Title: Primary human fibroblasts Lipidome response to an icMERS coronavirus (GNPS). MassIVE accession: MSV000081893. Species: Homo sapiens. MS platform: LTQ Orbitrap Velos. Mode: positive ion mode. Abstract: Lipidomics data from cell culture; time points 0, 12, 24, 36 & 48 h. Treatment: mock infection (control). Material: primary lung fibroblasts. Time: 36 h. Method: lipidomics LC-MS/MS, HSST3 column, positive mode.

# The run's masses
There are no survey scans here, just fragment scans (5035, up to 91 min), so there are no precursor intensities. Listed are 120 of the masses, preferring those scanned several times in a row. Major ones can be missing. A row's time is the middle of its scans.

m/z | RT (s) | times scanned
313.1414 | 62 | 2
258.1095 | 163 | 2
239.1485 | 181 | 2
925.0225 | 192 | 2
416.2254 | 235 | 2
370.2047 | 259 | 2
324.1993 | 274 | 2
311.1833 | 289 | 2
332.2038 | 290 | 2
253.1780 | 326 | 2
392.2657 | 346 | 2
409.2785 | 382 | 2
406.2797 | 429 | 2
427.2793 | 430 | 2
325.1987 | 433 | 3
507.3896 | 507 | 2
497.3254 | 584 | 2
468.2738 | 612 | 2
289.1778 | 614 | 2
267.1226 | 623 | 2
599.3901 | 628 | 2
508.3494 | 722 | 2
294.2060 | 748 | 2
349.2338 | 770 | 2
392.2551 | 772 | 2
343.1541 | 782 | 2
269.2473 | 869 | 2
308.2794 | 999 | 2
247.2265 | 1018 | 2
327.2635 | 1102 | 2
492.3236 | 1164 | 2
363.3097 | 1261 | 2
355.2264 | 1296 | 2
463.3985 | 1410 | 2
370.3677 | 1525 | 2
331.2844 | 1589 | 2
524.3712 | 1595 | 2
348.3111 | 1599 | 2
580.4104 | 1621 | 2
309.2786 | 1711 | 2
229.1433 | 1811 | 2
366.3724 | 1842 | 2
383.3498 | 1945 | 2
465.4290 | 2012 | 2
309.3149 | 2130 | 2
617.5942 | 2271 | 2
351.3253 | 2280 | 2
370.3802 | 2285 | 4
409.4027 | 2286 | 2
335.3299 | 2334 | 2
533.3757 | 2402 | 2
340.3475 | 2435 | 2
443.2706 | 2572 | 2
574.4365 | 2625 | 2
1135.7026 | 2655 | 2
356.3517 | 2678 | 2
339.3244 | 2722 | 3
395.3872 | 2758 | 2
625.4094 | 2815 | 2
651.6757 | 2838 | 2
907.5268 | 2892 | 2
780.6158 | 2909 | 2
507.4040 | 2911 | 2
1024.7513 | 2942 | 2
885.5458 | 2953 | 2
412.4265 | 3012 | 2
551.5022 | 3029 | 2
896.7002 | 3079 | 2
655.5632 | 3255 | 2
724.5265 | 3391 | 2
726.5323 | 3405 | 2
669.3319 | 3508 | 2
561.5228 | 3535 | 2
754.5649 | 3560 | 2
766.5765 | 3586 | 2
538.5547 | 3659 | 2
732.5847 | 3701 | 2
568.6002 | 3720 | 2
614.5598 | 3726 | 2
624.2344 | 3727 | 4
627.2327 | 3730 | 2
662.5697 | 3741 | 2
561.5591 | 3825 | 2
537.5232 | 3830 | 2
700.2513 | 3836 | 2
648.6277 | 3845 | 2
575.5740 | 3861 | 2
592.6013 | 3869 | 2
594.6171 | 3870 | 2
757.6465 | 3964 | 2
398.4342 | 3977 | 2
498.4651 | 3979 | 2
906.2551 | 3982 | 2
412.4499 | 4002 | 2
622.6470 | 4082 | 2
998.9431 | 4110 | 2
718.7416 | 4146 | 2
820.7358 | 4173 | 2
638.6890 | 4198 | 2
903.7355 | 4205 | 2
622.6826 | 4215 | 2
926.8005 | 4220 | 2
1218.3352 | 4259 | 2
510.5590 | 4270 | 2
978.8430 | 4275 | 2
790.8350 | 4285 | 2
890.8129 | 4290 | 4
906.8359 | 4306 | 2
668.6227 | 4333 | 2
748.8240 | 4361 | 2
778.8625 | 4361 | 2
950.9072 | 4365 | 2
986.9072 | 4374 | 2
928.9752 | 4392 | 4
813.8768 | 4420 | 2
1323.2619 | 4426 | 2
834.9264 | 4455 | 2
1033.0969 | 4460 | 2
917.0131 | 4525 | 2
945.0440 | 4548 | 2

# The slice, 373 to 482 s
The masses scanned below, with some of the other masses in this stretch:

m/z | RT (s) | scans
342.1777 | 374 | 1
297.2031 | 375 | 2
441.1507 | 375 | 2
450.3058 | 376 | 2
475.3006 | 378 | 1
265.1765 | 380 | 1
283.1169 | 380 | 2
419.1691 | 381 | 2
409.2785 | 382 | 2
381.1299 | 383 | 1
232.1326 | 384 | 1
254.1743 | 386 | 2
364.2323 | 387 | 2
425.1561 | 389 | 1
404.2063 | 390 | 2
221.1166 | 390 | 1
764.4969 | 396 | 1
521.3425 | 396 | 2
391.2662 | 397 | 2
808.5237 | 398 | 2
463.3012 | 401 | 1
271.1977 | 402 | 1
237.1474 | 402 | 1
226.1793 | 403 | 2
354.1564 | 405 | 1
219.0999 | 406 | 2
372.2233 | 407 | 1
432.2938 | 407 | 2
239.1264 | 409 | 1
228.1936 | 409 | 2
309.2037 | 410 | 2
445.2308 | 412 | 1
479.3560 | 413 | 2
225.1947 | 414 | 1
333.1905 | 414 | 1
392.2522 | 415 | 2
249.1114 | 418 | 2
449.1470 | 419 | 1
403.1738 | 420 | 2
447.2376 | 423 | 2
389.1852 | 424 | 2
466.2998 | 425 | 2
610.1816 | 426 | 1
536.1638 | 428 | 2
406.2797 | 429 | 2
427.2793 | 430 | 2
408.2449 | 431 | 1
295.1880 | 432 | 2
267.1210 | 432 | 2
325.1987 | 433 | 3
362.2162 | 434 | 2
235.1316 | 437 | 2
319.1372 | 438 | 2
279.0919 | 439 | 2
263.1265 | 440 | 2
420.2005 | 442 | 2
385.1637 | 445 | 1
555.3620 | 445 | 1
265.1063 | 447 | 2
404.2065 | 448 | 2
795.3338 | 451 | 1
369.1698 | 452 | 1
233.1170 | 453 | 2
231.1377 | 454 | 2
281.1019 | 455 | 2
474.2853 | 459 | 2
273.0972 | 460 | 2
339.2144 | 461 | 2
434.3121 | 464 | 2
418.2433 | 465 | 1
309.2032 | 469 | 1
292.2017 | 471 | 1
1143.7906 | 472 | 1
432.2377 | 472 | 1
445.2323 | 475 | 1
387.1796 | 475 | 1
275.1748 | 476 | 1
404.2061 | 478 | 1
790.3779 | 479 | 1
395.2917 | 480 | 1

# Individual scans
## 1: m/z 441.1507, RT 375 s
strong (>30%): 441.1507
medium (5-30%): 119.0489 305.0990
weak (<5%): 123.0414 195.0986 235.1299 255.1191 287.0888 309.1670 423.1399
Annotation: Likely formula C22H26O8 ([M+Na]+, ion C22H26NaO8+). Likely class: Benzene and substituted derivatives.
Ranked candidates for C22H26O8 [M+Na]+:
Cc1ccc(C(=O)OCC(O)C(O)C(O)C(O)COC(=O)c2ccc(C)cc2)cc1 (in silico): 13%
O=C(Cc1ccccc1)OCC(O)C(O)C(O)C(O)COC(=O)Cc1ccccc1: 3%
none of these: 84%
Peak assignments:
441.1507 C22H26NaO8+ (precursor)
423.1399 C22H24NaO7+ (loss of H2O)
305.0990 C14H18NaO6+
287.0888 C14H16NaO5+
255.1191 C11H20NaO5+
235.1299 C12H20NaO3+
195.0986 C9H16NaO3+
123.0414 C5H8NaO2+
119.0489 C8H7O+

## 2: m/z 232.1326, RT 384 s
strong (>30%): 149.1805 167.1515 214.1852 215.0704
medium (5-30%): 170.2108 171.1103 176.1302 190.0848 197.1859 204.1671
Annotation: Losses from the precursor: C3H6 to 190.0848.

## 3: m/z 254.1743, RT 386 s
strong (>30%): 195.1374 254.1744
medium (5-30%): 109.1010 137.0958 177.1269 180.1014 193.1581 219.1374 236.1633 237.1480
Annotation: Composition C14H24NO3+; not identified further.
Peak assignments:
254.1744 C14H24NO3+ (precursor)
237.1480 C14H21O3+ (loss of NH3)
236.1633 C14H22NO2+ (loss of H2O)
219.1374 C14H19O2+ (loss of H2O + NH3)
195.1374 C12H19O2+ (loss of C2H5NO)
193.1581 C13H21O+ (loss of CH3NO2)
180.1014 C10H14NO2+ (loss of C4H10O)
177.1269 C12H17O+ (loss of C2H7NO2)
137.0958 C9H13O+
109.1010 C8H13+

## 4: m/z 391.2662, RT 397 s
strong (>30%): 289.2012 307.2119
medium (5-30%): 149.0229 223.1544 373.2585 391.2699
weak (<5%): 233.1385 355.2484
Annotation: Likely formula C21H34N4O3 ([M+H]+, ion C21H35N4O3+).
Ranked candidates for C21H34N4O3 [M+H]+:
CCCCC(=O)Nc1cc(NC(=O)CCCC)c(NC(=O)CCCC)cc1N (in silico): 13%
CC(C)(C)C(=O)Nc1cc(NC(=O)C(C)(C)C)c(NC(=O)C(C)(C)C)cc1N (in silico): 5%
none of these: 82%
Peak assignments:
391.2699 C21H35N4O3+ (precursor)
373.2585 C21H33N4O2+ (loss of H2O)
307.2119 C16H27N4O2+ (loss of C5H8O)
289.2012 C16H25N4O+
223.1544 C11H19N4O+
149.0229 C8H5O3+

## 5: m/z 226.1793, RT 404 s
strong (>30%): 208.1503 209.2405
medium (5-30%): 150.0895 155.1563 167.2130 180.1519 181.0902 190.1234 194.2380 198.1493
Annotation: Tentative composition C13H24NO2+. A better scan would help confirm this. Much of the strong signal is not assigned to this ion.

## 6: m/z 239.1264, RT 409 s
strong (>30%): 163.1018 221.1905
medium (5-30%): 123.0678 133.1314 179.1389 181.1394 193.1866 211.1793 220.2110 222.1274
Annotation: Tentative composition C13H19O4+. A better scan would help confirm this. Much of the strong signal is not assigned to this ion.

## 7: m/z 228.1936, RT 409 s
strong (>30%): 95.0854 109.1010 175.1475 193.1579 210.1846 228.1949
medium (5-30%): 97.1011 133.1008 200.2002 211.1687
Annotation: Tentative composition C13H26NO2+. A better scan would help confirm this.
Peak assignments:
228.1949 C13H26NO2+ (precursor)
211.1687 C13H23O2+ (loss of NH3)
210.1846 C13H24NO+ (loss of H2O)
200.2002 C12H26NO+ (loss of CO)
193.1579 C13H21O+ (loss of H2O + NH3)
175.1475 C13H19+ (loss of 2 H2O + NH3)
133.1008 C10H13+
109.1010 C8H13+
97.1011 C7H13+
95.0854 C7H11+

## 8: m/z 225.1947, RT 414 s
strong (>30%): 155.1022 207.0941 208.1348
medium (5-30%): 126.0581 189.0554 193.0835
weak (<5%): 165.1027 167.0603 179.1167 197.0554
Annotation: Tentative composition C13H25N2O+. A better scan would help confirm this. Much of the strong signal is not assigned to this ion.

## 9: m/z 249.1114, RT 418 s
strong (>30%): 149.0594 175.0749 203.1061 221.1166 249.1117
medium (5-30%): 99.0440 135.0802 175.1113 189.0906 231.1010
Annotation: Composition C14H17O4+; not identified further.
Peak assignments:
249.1117 C14H17O4+ (precursor)
231.1010 C14H15O3+ (loss of H2O)
221.1166 C13H17O3+ (loss of CO)
203.1061 C13H15O2+ (loss of CH2O2)
189.0906 C12H13O2+ (loss of C2H4O2)
175.1113 C12H15O+ (loss of C2H2O3)
175.0749 C11H11O2+ (loss of C3H6O2)
149.0594 C9H9O2+
135.0802 C9H11O+
99.0440 C5H7O2+

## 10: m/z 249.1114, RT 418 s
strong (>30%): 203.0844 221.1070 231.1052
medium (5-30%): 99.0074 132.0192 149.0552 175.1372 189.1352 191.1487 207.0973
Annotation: Composition C14H17O4+; not identified further. A better scan would help confirm this. Much of the strong signal is not assigned to this ion.

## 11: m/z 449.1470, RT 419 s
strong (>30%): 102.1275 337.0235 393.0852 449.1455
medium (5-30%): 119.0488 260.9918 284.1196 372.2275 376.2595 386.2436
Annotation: Candidate ion formulas, none certain: C21H26N2O7P+ 0.11. Losses from the precursor: C4H8 to 393.0852. By mass alone: 102.1275 C6H16N+.

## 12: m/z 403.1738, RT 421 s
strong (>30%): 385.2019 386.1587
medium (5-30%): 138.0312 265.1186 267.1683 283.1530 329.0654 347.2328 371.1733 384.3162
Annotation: Tentative composition C22H27O7+.

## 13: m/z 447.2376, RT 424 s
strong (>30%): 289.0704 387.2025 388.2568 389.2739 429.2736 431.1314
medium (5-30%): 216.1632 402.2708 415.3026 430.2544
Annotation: Tentative composition C25H35O7+. Much of the strong signal is not assigned to this ion.

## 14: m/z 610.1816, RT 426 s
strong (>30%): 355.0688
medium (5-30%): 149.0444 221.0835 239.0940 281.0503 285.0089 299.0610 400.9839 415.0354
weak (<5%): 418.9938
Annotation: Reads as siloxane background ion.

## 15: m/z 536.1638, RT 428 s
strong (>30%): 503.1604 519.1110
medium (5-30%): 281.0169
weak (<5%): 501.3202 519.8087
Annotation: Reads as siloxane background ion. A better scan would help confirm this.

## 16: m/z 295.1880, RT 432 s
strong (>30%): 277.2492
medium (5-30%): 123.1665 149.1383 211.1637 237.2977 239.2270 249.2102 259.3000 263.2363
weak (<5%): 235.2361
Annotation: Composition C17H27O4+; not identified further. A better scan would help confirm this. Much of the strong signal is not assigned to this ion.

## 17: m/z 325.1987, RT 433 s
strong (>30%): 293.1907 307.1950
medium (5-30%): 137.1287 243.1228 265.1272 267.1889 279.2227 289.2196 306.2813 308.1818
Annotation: Composition C18H29O5+; not identified further. A better scan would help confirm this. Much of the strong signal is not assigned to this ion.

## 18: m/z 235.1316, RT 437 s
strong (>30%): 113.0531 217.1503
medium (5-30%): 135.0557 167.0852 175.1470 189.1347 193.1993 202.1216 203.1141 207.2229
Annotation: Composition C14H19O3+; not identified further. A better scan would help confirm this. Much of the strong signal is not assigned to this ion.

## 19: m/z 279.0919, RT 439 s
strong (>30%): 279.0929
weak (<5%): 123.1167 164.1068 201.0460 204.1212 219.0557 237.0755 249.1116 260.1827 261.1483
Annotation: Tentatively Triphenylphosphine oxide, O=P(c1ccccc1)(c1ccccc1)c1ccccc1 or a related isomer (C18H15OP, [M+H]+).

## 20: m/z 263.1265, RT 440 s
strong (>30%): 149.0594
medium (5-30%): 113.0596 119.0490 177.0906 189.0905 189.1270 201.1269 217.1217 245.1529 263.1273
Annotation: Likely formula C15H18O4 ([M+H]+, ion C15H19O4+).
Peak assignments:
263.1273 C15H19O4+ (precursor)
217.1217 C14H17O2+ (loss of CH2O2)
201.1269 C14H17O+ (loss of CH2O3)
189.1270 C13H17O+ (loss of C2H2O3)
189.0905 C12H13O2+ (loss of C3H6O2)
177.0906 C11H13O2+ (loss of C4H6O2)
149.0594 C9H9O2+
119.0490 C8H7O+
113.0596 C6H9O2+

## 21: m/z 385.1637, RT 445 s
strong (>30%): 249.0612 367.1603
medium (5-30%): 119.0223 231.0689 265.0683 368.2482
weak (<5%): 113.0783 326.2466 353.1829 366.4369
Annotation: Composition C22H25O6+; not identified further. A better scan would help confirm this. Much of the strong signal is not assigned to this ion.

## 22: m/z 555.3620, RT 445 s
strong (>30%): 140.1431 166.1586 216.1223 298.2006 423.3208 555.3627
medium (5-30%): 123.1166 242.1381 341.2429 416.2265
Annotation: Candidate ion formulas, none certain: C29H51N2O8+ 0.18. Losses from the precursor: C5H8O4 to 423.3208. By mass alone: 166.1586 C11H20N+, 140.1431 C9H18N+, 123.1166 C9H15+.

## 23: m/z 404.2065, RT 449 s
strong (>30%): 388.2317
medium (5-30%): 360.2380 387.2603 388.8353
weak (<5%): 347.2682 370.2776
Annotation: Tentative composition C22H30NO6+. A better scan would help confirm this. Much of the strong signal is not assigned to this ion.

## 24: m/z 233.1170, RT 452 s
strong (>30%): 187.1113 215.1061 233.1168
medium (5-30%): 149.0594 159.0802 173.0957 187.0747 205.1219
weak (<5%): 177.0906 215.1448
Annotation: Composition C14H17O3+; not identified further.
Peak assignments:
233.1168 C14H17O3+ (precursor)
215.1061 C14H15O2+ (loss of H2O)
205.1219 C13H17O2+ (loss of CO)
187.1113 C13H15O+ (loss of CH2O2)
187.0747 C12H11O2+ (loss of C2H6O)
173.0957 C12H13O+ (loss of C2H4O2)
159.0802 C11H11O+ (loss of C3H6O2)
149.0594 C9H9O2+ (loss of C5H8O)

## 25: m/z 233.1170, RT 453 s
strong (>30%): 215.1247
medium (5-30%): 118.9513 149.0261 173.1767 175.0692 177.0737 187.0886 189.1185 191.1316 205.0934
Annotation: Composition C14H17O3+; not identified further. A better scan would help confirm this. Much of the strong signal is not assigned to this ion.

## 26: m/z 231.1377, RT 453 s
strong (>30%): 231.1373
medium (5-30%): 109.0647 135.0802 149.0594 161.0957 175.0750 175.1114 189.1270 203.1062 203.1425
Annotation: Composition C15H19O2+; not identified further.
Peak assignments:
231.1373 C15H19O2+ (precursor)
203.1425 C14H19O+ (loss of CO)
203.1062 C13H15O2+ (loss of C2H4)
189.1270 C13H17O+ (loss of C2H2O)
175.1114 C12H15O+ (loss of C3H4O)
175.0750 C11H11O2+ (loss of C4H8)
161.0957 C11H13O+ (loss of C4H6O)
149.0594 C9H9O2+ (loss of C6H10)
135.0802 C9H11O+ (loss of C6H8O)
109.0647 C7H9O+

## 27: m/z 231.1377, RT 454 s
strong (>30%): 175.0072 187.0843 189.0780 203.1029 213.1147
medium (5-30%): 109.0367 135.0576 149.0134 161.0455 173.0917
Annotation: Composition C15H19O2+; not identified further. A better scan would help confirm this. Much of the strong signal is not assigned to this ion.

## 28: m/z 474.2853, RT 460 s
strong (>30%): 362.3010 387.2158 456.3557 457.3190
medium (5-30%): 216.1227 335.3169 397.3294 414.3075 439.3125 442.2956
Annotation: Tentative composition C28H36N5O2+.

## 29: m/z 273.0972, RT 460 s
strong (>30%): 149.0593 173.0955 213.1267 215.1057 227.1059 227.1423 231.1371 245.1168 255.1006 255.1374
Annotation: No annotation.

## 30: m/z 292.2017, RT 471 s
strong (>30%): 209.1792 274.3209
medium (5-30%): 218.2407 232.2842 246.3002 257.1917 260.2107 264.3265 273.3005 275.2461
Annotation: Tentative composition C16H26N3O2+. A better scan would help confirm this.

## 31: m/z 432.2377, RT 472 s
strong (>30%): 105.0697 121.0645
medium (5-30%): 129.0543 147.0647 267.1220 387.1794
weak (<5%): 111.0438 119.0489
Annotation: Tentative composition C24H34NO6+.
Peak assignments:
387.1794 C22H27O6+ (loss of C2H7N)
267.1220 C14H19O5+
147.0647 C6H11O4+
129.0543 C6H9O3+
121.0645 C8H9O+
105.0697 C8H9+

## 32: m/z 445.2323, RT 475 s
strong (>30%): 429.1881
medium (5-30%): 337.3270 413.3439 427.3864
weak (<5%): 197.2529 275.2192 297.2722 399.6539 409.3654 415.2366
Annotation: Composition C24H33N2O6+; not identified further. This ion alone may not settle the call. Much of the strong signal is not assigned to this ion.

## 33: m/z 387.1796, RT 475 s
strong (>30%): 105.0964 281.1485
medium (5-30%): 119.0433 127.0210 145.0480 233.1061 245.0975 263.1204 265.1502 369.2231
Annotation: Composition C22H27O6+; not identified further. This ion alone may not settle the call. Much of the strong signal is not assigned to this ion.

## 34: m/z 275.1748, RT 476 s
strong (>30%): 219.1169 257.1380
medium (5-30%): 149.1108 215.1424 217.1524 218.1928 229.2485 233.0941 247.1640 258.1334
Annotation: Tentative composition C16H23N2O2+.

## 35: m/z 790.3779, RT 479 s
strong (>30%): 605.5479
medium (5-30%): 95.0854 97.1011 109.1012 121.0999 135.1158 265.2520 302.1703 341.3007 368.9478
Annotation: Composition C44H56NO12+; not identified further. This ion alone may not settle the call. Much of the strong signal is not assigned to this ion.

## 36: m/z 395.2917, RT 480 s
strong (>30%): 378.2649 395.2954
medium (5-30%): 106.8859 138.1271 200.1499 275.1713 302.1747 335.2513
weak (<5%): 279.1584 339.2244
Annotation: Tentative composition C22H39N2O4+. A better scan would help confirm this.
Peak assignments:
378.2649 C22H36NO4+ (loss of NH3)
279.1584 C16H23O4+
138.1271 C9H16N+

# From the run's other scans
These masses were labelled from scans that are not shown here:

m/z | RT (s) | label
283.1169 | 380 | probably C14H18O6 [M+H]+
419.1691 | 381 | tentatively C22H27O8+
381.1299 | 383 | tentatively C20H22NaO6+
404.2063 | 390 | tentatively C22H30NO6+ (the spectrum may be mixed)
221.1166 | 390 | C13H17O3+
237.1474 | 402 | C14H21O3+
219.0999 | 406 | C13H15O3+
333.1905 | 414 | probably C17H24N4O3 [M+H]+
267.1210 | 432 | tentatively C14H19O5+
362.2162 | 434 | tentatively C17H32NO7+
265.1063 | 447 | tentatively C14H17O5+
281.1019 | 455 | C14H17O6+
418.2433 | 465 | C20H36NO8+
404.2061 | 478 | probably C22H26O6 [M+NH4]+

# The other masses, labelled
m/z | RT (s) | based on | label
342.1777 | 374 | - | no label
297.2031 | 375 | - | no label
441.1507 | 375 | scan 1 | probably C22H26O8 [M+Na]+
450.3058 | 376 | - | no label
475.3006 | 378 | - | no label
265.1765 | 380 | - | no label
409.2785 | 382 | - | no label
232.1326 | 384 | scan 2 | no label
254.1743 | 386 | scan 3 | C14H24NO3+
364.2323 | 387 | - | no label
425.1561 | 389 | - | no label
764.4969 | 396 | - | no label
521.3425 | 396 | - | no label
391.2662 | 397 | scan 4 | probably C21H34N4O3 [M+H]+
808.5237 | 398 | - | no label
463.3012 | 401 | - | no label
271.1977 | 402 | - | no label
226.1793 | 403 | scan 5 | tentatively C13H24NO2+ (the spectrum may be mixed)
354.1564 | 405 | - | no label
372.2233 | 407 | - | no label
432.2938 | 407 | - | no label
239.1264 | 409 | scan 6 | tentatively C13H19O4+ (the spectrum may be mixed)
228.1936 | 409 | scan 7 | tentatively C13H26NO2+
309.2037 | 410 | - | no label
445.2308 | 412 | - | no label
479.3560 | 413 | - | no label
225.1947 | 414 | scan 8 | tentatively C13H25N2O+ (the spectrum may be mixed)
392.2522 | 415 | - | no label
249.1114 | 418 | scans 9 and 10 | C14H17O4+
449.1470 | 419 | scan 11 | no label
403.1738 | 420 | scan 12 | tentatively C22H27O7+
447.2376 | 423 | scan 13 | tentatively C25H35O7+ (the spectrum may be mixed)
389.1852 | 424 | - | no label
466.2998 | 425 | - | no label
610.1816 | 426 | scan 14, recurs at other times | probably a siloxane background ion (perhaps background, or a peak's tail)
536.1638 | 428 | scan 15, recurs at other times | probably a siloxane background ion (perhaps background, or a peak's tail)
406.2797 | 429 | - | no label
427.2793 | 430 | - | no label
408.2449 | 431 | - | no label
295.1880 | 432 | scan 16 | probably C17H27O4+ (the spectrum may be mixed)
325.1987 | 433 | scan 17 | probably C18H29O5+ (the spectrum may be mixed)
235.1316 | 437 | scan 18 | probably C14H19O3+ (the spectrum may be mixed)
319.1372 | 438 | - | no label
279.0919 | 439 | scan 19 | tentatively Triphenylphosphine oxide or an isomer, C18H15OP [M+H]+, usually a lab contaminant
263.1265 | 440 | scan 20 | probably C15H18O4 [M+H]+
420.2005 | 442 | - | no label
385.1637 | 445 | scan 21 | probably C22H25O6+ (the spectrum may be mixed)
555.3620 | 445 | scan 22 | no label
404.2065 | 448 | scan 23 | tentatively C22H30NO6+ (the spectrum may be mixed)
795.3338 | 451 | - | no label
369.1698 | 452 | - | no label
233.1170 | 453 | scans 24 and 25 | C14H17O3+
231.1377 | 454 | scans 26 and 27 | C15H19O2+
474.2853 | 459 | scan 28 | tentatively C28H36N5O2+
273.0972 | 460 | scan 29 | no label
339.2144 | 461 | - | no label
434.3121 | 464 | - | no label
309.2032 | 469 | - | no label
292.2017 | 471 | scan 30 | tentatively C16H26N3O2+
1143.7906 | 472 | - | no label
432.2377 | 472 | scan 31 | tentatively C24H34NO6+
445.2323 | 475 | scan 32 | probably C24H33N2O6+ (the spectrum may be mixed)
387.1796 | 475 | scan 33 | probably C22H27O6+ (the spectrum may be mixed)
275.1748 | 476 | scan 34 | tentatively C16H23N2O2+
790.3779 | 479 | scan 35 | probably C44H56NO12+ (the spectrum may be mixed)
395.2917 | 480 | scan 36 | tentatively C22H39N2O4+